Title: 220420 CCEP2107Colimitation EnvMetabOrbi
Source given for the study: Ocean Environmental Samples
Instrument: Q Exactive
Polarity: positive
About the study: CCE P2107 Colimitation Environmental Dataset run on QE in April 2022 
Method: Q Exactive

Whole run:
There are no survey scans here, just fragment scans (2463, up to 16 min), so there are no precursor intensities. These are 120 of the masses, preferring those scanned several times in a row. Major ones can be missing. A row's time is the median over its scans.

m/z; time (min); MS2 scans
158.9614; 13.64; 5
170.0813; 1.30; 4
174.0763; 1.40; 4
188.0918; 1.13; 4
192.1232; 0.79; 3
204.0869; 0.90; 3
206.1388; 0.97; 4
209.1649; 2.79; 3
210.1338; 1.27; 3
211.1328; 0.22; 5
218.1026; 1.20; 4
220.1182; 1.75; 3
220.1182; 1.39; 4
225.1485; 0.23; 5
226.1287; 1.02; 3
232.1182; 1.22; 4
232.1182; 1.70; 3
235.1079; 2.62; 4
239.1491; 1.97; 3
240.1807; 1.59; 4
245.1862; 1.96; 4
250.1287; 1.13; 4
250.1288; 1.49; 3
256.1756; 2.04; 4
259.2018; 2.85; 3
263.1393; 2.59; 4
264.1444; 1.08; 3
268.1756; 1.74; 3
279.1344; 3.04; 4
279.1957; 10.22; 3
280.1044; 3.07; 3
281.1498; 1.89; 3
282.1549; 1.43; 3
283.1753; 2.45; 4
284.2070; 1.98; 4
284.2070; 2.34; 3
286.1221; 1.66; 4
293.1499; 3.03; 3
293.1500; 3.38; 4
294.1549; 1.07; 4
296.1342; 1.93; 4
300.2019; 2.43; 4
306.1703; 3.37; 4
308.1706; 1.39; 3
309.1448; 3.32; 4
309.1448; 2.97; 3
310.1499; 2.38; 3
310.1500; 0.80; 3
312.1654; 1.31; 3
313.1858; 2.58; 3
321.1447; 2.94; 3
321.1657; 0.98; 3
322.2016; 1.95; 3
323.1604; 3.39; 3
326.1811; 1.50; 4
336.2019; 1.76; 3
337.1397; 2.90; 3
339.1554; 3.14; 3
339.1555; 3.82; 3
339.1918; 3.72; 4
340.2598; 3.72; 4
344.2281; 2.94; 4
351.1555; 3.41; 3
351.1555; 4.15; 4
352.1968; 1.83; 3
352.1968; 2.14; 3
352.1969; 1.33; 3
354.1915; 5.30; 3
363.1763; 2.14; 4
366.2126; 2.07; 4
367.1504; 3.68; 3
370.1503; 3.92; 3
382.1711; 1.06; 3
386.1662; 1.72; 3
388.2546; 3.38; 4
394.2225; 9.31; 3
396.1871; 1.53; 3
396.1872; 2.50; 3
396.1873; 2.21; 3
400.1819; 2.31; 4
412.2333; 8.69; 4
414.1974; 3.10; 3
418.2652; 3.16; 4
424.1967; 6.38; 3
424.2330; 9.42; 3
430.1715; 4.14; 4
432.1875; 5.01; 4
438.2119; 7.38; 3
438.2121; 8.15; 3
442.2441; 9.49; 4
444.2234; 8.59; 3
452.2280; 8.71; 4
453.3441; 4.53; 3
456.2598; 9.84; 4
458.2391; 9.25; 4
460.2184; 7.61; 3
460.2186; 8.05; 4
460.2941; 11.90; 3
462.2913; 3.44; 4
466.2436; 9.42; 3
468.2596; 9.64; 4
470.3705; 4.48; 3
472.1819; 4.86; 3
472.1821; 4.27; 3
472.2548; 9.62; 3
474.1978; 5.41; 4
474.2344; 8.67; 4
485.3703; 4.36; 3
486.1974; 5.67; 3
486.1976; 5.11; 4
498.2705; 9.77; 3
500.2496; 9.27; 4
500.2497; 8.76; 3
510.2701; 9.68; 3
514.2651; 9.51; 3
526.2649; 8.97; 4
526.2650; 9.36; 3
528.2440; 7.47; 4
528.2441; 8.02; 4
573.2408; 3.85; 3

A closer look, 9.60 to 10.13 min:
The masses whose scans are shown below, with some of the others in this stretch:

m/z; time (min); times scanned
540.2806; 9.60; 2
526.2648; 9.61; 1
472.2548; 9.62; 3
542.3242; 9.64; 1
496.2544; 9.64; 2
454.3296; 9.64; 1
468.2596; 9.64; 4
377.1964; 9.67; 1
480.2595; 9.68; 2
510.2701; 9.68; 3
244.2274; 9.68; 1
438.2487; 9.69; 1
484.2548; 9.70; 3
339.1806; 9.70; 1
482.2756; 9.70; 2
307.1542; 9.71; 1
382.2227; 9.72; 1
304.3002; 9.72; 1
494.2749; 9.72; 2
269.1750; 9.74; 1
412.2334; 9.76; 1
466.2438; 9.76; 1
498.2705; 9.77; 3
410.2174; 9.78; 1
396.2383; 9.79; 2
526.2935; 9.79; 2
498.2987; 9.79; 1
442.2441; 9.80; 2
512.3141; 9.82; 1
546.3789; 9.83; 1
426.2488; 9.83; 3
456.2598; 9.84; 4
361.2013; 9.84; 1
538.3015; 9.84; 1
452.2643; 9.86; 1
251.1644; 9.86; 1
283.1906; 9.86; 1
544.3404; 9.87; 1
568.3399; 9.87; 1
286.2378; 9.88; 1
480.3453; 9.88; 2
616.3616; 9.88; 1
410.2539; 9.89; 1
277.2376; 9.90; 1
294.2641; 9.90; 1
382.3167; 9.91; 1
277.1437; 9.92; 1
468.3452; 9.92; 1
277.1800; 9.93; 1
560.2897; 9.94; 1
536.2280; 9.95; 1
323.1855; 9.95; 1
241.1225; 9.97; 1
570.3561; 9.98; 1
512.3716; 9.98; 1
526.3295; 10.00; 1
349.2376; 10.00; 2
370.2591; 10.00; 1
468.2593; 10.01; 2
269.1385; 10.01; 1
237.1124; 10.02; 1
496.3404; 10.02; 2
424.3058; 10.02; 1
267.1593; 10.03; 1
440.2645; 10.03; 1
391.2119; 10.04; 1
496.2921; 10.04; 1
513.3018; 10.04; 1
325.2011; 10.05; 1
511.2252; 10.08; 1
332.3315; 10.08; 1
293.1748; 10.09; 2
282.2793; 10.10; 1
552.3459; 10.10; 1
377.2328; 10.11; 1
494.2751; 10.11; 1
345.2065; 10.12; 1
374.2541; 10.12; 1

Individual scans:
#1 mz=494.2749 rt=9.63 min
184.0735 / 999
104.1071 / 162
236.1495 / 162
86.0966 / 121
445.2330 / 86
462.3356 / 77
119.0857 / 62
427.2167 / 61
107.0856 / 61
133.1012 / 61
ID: Fragments with one fitting formula: 133.1012 C10H13+, 119.0857 C9H11+, 107.0856 C8H11+, 104.1071 C5H14NO+, 86.0966 C5H12N+.

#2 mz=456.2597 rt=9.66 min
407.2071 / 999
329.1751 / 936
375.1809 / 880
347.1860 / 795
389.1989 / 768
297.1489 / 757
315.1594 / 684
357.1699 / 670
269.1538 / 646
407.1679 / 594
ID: Composition C23H38NO8+; not identified further. Estimated probability 0.98.
Fragment ions:
  329.1751 C20H25O4+
  347.1860 C20H27O5+
  357.1699 C21H25O5+
  375.1809 C21H27O6+
  407.2071 C22H31O7+

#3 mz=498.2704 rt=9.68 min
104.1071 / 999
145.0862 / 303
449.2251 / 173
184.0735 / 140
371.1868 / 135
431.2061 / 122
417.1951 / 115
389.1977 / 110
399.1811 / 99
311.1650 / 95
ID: Composition C25H40NO9+; not identified further. A better scan would help confirm this. Estimated probability 0.97.
Fragment ions:
  145.0862 C7H13O3+
  371.1868 C22H27O5+
  399.1811 C23H27O6+
  431.2061 C24H31O7+

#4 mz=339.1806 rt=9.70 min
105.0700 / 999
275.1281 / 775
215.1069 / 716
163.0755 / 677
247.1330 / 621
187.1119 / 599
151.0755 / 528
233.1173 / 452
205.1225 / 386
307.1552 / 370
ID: Ion C18H27O6+, likely [M+H]+ of C18H26O6; structure open. Estimated probability 0.87.
Fragment ions:
  105.0700 C8H9+
  151.0755 C9H11O2+
  163.0755 C10H11O2+
  187.1119 C13H15O+
  205.1225 C13H17O2+
  233.1173 C14H17O3+
  247.1330 C15H19O3+
  275.1281 C16H19O4+
  307.1552 C17H23O5+

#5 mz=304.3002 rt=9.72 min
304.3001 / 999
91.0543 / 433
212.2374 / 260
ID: [M]+ of C21H38N: Benzododecinium, CCCCCCCCCCCC[N+](C)(C)Cc1ccccc1, or an isomer much like it. Estimated probability 0.97. Likely class: Benzene and substituted derivatives.
Fragment ions:
  91.0543 C7H7+
  212.2374 C14H30N+
  304.3001 precursor

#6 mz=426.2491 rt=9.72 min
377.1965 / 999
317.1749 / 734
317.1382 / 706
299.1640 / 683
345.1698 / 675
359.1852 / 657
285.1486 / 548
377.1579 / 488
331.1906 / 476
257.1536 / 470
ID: Ion C22H36NO7+, likely [M+NH4]+ of C22H32O7; structure open. Estimated probability 0.97.
Fragment ions:
  299.1640 C19H23O3+
  317.1749 C19H25O4+
  331.1906 C20H27O4+
  345.1698 C20H25O5+
  359.1852 C21H27O5+
  377.1965 C21H29O6+

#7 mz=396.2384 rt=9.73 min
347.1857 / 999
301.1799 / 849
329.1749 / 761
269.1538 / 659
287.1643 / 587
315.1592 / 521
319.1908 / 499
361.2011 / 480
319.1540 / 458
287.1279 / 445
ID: Ion C21H34NO6+, likely [M+NH4]+ of C21H30O6; structure open. Estimated probability 0.98.
Fragment ions:
  269.1538 C18H21O2+
  287.1643 C18H23O3+
  301.1799 C19H25O3+
  315.1592 C19H23O4+
  319.1540 C18H23O5+
  319.1908 C19H27O4+
  329.1749 C20H25O4+
  347.1857 C20H27O5+
  361.2011 C21H29O5+

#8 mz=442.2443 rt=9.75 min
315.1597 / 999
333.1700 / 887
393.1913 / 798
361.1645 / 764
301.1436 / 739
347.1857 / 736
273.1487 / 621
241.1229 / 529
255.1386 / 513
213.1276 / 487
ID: Ion C22H36NO8+, likely [M+NH4]+ of C22H32O8; structure open. Estimated probability 0.98.
Fragment ions:
  213.1276 C15H17O+
  241.1229 C16H17O2+
  315.1597 C19H23O4+
  333.1700 C19H25O5+
  347.1857 C20H27O5+
  361.1645 C20H25O6+
  393.1913 C21H29O7+

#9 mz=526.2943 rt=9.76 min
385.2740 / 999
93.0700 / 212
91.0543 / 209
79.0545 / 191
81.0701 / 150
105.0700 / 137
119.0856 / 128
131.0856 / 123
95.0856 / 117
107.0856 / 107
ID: Lipid: LPE 22:6 (C27H44NO7P, [M+H]+).
Fragment ions:
  79.0545 C6H7+
  81.0701 C6H9+
  91.0543 C7H7+
  93.0700 C7H9+
  95.0856 C7H11+
  105.0700 C8H9+
  107.0856 C8H11+
  119.0856 C9H11+
  131.0856 C10H11+
  385.2740 C25H37O3+

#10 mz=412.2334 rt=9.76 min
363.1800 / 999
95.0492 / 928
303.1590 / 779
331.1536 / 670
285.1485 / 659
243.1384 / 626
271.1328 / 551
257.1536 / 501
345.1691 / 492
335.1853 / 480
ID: Ion C21H34NO7+, likely [M+NH4]+ of C21H30O7; structure open. Estimated probability 0.97.
Fragment ions:
  95.0492 C6H7O+
  285.1485 C18H21O3+
  303.1590 C18H23O4+
  331.1536 C19H23O5+
  335.1853 C19H27O5+
  345.1691 C20H25O5+
  363.1800 C20H27O6+

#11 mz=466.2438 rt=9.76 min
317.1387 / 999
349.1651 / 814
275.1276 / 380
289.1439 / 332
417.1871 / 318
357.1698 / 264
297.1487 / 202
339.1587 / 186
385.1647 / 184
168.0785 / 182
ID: Ion C24H36NO8+, likely [M+NH4]+ of C24H32O8; structure open. Estimated probability 0.98.
Fragment ions:
  168.0785 C9H12O3+•
  275.1276 C16H19O4+
  289.1439 C17H21O4+
  317.1387 C18H21O5+
  339.1587 C21H23O4+
  349.1651 C19H25O6+
  357.1698 C21H25O5+
  385.1647 C22H25O6+

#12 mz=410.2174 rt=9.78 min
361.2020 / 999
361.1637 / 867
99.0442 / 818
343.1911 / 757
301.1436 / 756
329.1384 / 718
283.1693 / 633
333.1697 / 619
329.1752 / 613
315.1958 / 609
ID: Ion C21H32NO7+, likely [M+NH4]+ of C21H28O7; structure open. Estimated probability 0.94.
Fragment ions:
  99.0442 C5H7O2+
  283.1693 C19H23O2+
  301.1436 C18H21O4+
  315.1958 C20H27O3+
  329.1384 C19H21O5+
  329.1752 C20H25O4+
  333.1697 C19H25O5+

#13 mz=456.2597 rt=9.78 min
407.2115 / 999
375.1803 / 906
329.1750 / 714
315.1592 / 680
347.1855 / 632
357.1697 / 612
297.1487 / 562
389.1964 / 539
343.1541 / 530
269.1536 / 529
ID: Ion C23H38NO8+, likely [M+NH4]+ of C23H34O8; structure open. Estimated probability 0.98.
Fragment ions:
  329.1750 C20H25O4+
  343.1541 C20H23O5+
  347.1855 C20H27O5+
  357.1697 C21H25O5+
  375.1803 C21H27O6+
  389.1964 C22H29O6+

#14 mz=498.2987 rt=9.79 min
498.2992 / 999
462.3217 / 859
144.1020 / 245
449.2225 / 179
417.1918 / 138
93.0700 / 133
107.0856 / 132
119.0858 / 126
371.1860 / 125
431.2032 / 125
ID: Neutral losses: HCl to 462.3217. Fragments with one fitting formula: 144.1020 C7H14NO2+, 119.0858 C9H11+, 107.0856 C8H11+, 93.0700 C7H9+.

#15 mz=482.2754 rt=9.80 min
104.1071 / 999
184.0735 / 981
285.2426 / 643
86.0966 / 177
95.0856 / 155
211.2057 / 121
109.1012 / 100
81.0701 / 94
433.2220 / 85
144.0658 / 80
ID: Formula candidates: C25H40NO8+ 0.79. If C25H40NO8+: peaks explained: 433.2220 C24H33O7+, 285.2426 C17H33O3+, 211.2057 C14H27O+, 109.1012 C8H13+, 95.0856 C7H11+, 81.0701 C6H9+.

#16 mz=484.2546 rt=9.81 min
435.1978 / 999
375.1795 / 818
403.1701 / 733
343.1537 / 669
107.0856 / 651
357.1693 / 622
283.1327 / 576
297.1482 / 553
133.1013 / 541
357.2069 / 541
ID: Ion C24H38NO9+, likely [M+NH4]+ of C24H34O9; structure open. Estimated probability 0.94.
Fragment ions:
  107.0856 C8H11+
  133.1013 C10H13+
  357.1693 C21H25O5+
  357.2069 C22H29O4+
  375.1795 C21H27O6+

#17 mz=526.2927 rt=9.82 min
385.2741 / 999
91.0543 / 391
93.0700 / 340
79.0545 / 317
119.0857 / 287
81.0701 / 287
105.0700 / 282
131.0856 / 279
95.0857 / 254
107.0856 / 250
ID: Lipid: LPE 22:6 (C27H44NO7P, [M+H]+).
Fragment ions:
  79.0545 C6H7+
  81.0701 C6H9+
  91.0543 C7H7+
  93.0700 C7H9+
  95.0857 C7H11+
  105.0700 C8H9+
  107.0856 C8H11+
  119.0857 C9H11+
  131.0856 C10H11+
  385.2741 C25H37O3+

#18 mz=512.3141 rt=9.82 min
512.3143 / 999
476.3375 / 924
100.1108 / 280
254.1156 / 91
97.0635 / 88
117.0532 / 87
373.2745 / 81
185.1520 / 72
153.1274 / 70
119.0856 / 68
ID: Neutral losses: HCl to 476.3375. Fragments with one fitting formula: 153.1274 C10H17O+, 119.0856 C9H11+.

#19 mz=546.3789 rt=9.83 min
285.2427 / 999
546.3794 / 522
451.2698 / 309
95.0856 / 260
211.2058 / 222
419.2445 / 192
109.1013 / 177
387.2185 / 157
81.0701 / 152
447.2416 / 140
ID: Best ion formula, uncertain: C32H52NO6+. Estimated probability 0.54.
Fragment ions:
  81.0701 C6H9+
  95.0856 C7H11+
  109.1013 C8H13+
  211.2058 C14H27O+
  285.2427 C17H33O3+
  419.2445 C24H35O6+
  546.3794 precursor

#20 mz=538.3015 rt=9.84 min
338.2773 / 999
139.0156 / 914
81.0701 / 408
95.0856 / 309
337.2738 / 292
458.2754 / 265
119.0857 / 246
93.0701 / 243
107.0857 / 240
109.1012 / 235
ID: Fragments with one fitting formula: 119.0857 C9H11+, 109.1012 C8H13+, 107.0857 C8H11+, 95.0856 C7H11+, 93.0701 C7H9+, 81.0701 C6H9+.

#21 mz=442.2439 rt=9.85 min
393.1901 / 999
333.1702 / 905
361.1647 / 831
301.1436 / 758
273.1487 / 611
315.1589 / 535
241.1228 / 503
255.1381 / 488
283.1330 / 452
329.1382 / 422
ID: Ion C22H36NO8+, likely [M+NH4]+ of C22H32O8; structure open. Estimated probability 0.97.
Fragment ions:
  241.1228 C16H17O2+
  315.1589 C19H23O4+
  329.1382 C19H21O5+
  333.1702 C19H25O5+
  361.1647 C20H25O6+
  393.1901 C21H29O7+

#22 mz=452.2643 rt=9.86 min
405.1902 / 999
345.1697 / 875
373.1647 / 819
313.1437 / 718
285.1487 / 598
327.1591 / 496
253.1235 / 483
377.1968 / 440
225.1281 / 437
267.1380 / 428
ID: Ion C24H38NO7+, likely [M+NH4]+ of C24H34O7; structure open. Estimated probability 0.85.
Fragment ions:
  225.1281 C16H17O+
  377.1968 C21H29O6+

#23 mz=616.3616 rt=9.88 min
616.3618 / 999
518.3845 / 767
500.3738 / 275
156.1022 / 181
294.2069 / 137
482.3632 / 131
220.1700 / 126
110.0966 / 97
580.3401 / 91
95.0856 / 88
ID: Neutral losses: 2 H2O to 580.3401, H3PO4 to 518.3845. Fragments with one fitting formula: 156.1022 C8H14NO2+, 110.0966 C7H12N+, 95.0856 C7H11+.

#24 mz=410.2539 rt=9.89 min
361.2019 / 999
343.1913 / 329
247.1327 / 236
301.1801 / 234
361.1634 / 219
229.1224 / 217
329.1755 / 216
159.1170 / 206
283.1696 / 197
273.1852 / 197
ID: Ion C22H36NO6+, likely [M+NH4]+ of C22H32O6; structure open. Estimated probability 0.98.
Fragment ions:
  159.1170 C12H15+
  247.1327 C15H19O3+
  273.1852 C18H25O2+
  283.1696 C19H23O2+
  301.1801 C19H25O3+
  329.1755 C20H25O4+
  343.1913 C21H27O4+
  361.2019 C21H29O5+

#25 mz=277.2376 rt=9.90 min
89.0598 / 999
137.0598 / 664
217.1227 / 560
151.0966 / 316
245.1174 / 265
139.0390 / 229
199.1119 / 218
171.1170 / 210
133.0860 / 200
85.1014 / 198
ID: Tentatively 2-[2-(2-nonoxyethoxy)ethoxy]ethanol, CCCCCCCCCOCCOCCOCCO or a related isomer (C15H32O4, [M+H]+).

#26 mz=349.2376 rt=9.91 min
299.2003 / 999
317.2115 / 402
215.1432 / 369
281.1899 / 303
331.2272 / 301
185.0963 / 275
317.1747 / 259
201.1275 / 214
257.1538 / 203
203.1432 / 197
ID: Composition C21H33O4+; not identified further. Estimated probability 1.00.
Fragment ions:
  185.0963 C13H13O+
  201.1275 C14H17O+
  203.1432 C14H19O+
  215.1432 C15H19O+
  281.1899 C20H25O+
  299.2003 C20H27O2+
  317.2115 C20H29O3+
  331.2272 C21H31O3+

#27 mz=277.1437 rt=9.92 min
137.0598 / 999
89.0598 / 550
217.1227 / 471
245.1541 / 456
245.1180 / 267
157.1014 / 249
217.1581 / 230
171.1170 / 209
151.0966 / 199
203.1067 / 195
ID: Ion C16H21O4+, likely [M+H]+ of C16H20O4; structure open. Estimated probability 0.84.
Fragment ions:
  137.0598 C8H9O2+
  151.0966 C6H15O4+
  157.1014 C12H13+
  171.1170 C13H15+
  203.1067 C13H15O2+
  217.1227 C14H17O2+
  245.1180 C15H17O3+

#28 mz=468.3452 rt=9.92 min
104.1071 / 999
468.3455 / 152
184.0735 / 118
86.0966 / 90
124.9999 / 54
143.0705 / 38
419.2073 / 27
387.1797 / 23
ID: Probably LPC O-15:0, C23H50NO6P, as [M+H]+. Estimated probability 0.72.
Fragment ions:
  86.0966 C5H12N+
  104.1071 C5H14NO+
  124.9999 C2H6O4P+
  184.0735 C5H15NO4P+
  468.3455 precursor

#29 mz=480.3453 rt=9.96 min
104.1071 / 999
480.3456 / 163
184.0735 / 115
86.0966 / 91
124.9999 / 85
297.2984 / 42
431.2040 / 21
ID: Composition C24H51NO6P+; not identified further. Estimated probability 1.00. Likely class: Glycerophospholipids.
Fragment ions:
  86.0966 C5H12N+
  104.1071 C5H14NO+
  124.9999 C2H6O4P+
  184.0735 C5H15NO4P+
  480.3456 precursor

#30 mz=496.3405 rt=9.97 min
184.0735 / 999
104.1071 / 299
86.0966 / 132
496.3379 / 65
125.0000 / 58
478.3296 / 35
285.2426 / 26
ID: LPC 16:0, C24H50NO7P, [M+H]+; lysophosphatidylcholine by its class-specific fragments.
Fragment ions:
  86.0966 C5H12N+
  104.1071 C5H14NO+
  125.0000 C2H6O4P+
  184.0735 C5H15NO4P+
  496.3379 precursor

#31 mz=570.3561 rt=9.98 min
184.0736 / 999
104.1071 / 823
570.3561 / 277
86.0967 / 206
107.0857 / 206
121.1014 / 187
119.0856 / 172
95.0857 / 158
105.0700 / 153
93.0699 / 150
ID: [M+H]+ of LPC 22:5, C30H52NO7P (rule-based lipid annotation).
Fragment ions:
  86.0967 C5H12N+
  93.0699 C7H9+
  95.0857 C7H11+
  104.1071 C5H14NO+
  105.0700 C8H9+
  107.0857 C8H11+
  119.0856 C9H11+
  121.1014 C9H13+
  184.0736 C5H15NO4P+
  570.3561 precursor

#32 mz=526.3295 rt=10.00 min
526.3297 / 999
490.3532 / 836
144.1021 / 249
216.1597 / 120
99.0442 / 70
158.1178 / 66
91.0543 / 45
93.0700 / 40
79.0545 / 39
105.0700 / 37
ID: Best ion formula, uncertain: C28H49NO6P+. Another ion of the same compound would help confirm this.

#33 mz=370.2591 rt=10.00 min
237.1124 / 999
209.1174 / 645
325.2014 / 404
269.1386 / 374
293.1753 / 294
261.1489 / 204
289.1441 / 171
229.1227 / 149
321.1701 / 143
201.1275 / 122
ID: Best ion formula, uncertain: C20H36NO5+. Estimated probability 0.58.
Fragment ions:
  201.1275 C14H17O+
  209.1174 C12H17O3+
  269.1386 C14H21O5+
  293.1753 C17H25O4+
  325.2014 C18H29O5+

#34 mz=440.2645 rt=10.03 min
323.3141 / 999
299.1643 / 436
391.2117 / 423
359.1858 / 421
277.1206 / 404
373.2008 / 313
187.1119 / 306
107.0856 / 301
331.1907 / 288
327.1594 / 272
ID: Ion C23H38NO7+, likely [M+NH4]+ of C23H34O7; structure open. Estimated probability 0.94.
Fragment ions:
  107.0856 C8H11+
  187.1119 C13H15O+
  327.1594 C20H23O4+
  331.1907 C20H27O4+
  359.1858 C21H27O5+
  373.2008 C22H29O5+
  391.2117 C22H31O6+

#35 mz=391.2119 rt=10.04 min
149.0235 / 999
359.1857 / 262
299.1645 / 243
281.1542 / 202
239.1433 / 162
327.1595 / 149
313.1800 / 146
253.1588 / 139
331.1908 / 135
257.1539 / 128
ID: Ion C22H31O6+, likely [M+H]+ of C22H30O6; structure open. Estimated probability 0.86.
Fragment ions:
  149.0235 C8H5O3+
  239.1433 C17H19O+
  253.1588 C18H21O+
  257.1539 C17H21O2+
  281.1542 C19H21O2+
  299.1645 C19H23O3+
  313.1800 C20H25O3+
  327.1595 C20H23O4+
  331.1908 C20H27O4+
  359.1857 C21H27O5+

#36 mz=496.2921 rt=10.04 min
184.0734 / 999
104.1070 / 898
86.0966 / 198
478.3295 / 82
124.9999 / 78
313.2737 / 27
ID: Fragments with one fitting formula: 104.1070 C5H14NO+, 86.0966 C5H12N+. Formula candidates: C26H42NO8+ 0.09.

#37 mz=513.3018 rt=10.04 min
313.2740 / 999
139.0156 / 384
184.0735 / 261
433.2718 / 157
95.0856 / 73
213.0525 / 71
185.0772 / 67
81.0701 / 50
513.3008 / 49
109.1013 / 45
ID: Fragments with one fitting formula: 95.0856 C7H11+, 81.0701 C6H9+.

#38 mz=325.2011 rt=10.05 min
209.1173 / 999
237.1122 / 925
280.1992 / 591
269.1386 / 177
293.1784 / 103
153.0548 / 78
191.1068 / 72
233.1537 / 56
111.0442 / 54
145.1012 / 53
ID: Ion C18H29O5+, likely [M+H]+ of C18H28O5; structure open. Estimated probability 0.80.
Fragment ions:
  111.0442 C6H7O2+
  145.1012 C11H13+
  153.0548 C8H9O3+
  191.1068 C12H15O2+
  209.1173 C12H17O3+
  233.1537 C15H21O2+
  237.1122 C13H17O4+
  269.1386 C14H21O5+

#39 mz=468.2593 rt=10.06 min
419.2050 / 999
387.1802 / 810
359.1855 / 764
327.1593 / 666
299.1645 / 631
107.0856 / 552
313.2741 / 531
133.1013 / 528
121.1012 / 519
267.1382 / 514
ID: Composition C24H38NO8+; not identified further. Estimated probability 1.00.
Fragment ions:
  107.0856 C8H11+
  121.1012 C9H13+
  133.1013 C10H13+
  359.1855 C21H27O5+
  387.1802 C22H27O6+

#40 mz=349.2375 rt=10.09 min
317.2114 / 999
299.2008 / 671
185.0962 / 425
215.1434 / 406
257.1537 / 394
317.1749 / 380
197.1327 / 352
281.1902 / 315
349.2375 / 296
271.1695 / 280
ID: Ion C21H33O4+, likely [M+H]+ of C21H32O4; structure open. Estimated probability 0.85.
Fragment ions:
  185.0962 C13H13O+
  215.1434 C15H19O+
  271.1695 C18H23O2+
  281.1902 C20H25O+
  299.2008 C20H27O2+
  317.2114 C20H29O3+
  349.2375 precursor

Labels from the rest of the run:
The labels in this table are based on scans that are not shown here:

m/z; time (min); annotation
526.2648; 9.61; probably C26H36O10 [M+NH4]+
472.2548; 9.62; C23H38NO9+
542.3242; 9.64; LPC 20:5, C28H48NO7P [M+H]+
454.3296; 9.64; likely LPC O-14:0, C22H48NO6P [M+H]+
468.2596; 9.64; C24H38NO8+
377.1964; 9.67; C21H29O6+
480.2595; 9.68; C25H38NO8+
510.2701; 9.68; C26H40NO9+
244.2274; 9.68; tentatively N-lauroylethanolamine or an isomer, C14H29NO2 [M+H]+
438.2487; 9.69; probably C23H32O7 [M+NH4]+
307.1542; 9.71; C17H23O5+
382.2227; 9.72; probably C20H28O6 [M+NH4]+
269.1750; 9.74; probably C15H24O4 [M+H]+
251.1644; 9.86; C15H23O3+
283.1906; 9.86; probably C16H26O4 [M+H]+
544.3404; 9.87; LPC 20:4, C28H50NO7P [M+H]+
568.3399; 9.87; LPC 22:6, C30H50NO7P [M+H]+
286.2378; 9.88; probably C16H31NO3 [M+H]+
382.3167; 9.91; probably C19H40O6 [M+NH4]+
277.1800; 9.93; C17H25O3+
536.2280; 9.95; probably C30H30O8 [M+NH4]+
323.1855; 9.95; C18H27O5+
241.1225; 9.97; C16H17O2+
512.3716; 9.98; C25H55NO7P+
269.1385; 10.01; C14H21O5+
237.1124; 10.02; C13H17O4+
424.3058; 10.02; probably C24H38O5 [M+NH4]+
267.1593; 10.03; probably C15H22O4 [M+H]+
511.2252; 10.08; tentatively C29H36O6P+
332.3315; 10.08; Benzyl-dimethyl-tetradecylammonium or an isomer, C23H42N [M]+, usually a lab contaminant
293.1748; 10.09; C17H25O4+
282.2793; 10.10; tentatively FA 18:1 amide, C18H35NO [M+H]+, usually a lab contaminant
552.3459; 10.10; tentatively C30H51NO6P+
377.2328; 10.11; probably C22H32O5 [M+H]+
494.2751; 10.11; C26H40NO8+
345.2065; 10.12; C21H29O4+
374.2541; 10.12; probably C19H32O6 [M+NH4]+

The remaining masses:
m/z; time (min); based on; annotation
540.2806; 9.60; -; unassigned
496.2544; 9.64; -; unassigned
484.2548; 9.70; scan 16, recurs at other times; probably C24H34O9 [M+NH4]+ (perhaps background, or a peak's tail)
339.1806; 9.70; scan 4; probably C18H26O6 [M+H]+
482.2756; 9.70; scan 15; unassigned
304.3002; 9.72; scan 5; Benzododecinium or an isomer, C21H38N [M]+, usually a lab contaminant
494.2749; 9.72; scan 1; unassigned
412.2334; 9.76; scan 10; probably C21H30O7 [M+NH4]+
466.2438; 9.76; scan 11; probably C24H32O8 [M+NH4]+
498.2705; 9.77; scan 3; probably C25H40NO9+
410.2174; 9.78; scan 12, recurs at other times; probably C21H28O7 [M+NH4]+ (perhaps background, or a peak's tail)
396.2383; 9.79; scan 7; probably C21H30O6 [M+NH4]+
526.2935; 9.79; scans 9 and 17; LPE 22:6, C27H44NO7P [M+H]+
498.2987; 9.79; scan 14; unassigned
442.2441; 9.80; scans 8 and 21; probably C22H32O8 [M+NH4]+
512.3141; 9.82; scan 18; unassigned
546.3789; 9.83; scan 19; tentatively C32H52NO6+
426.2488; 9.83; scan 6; probably C22H32O7 [M+NH4]+
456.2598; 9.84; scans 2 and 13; probably C23H34O8 [M+NH4]+
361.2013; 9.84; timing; probably [M+H-H2O]+ of the molecule that gives 396.2383 (C21H30O6)
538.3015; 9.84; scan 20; unassigned
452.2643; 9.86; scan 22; probably C24H34O7 [M+NH4]+
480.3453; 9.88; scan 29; C24H51NO6P+
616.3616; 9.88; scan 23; unassigned
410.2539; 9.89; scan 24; probably C22H32O6 [M+NH4]+
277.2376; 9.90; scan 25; tentatively 2-[2-(2-nonoxyethoxy)ethoxy]ethanol or an isomer, C15H32O4 [M+H]+, usually a lab contaminant
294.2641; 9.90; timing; probably [M+NH4]+ of the molecule that gives 277.2376 (tentatively 2-[2-(2-nonoxyethoxy)ethoxy]ethanol or an isomer), usually a lab contaminant
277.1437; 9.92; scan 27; probably C16H20O4 [M+H]+
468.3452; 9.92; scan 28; likely LPC O-15:0, C23H50NO6P [M+H]+
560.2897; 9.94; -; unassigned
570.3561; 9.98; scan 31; LPC 22:5, C30H52NO7P [M+H]+
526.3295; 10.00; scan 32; tentatively C28H49NO6P+
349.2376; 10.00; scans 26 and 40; probably C21H32O4 [M+H]+
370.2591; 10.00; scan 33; tentatively C20H36NO5+
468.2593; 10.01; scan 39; C24H38NO8+
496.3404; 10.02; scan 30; LPC 16:0, C24H50NO7P [M+H]+
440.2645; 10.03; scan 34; probably C23H34O7 [M+NH4]+
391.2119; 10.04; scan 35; probably C22H30O6 [M+H]+
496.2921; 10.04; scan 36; unassigned
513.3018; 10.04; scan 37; unassigned
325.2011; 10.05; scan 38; probably C18H28O5 [M+H]+

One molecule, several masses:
- At 9.79 min, 2 masses probably come from one molecule, C21H30O6: 396.2383 [M+NH4]+ and 361.2013 [M+H-H2O]+.
- At 9.90 min, 2 masses probably come from one molecule, tentatively 2-[2-(2-nonoxyethoxy)ethoxy]ethanol or an isomer (C15H32O4), usually a lab contaminant: 277.2376 [M+H]+ and 294.2641 [M+NH4]+.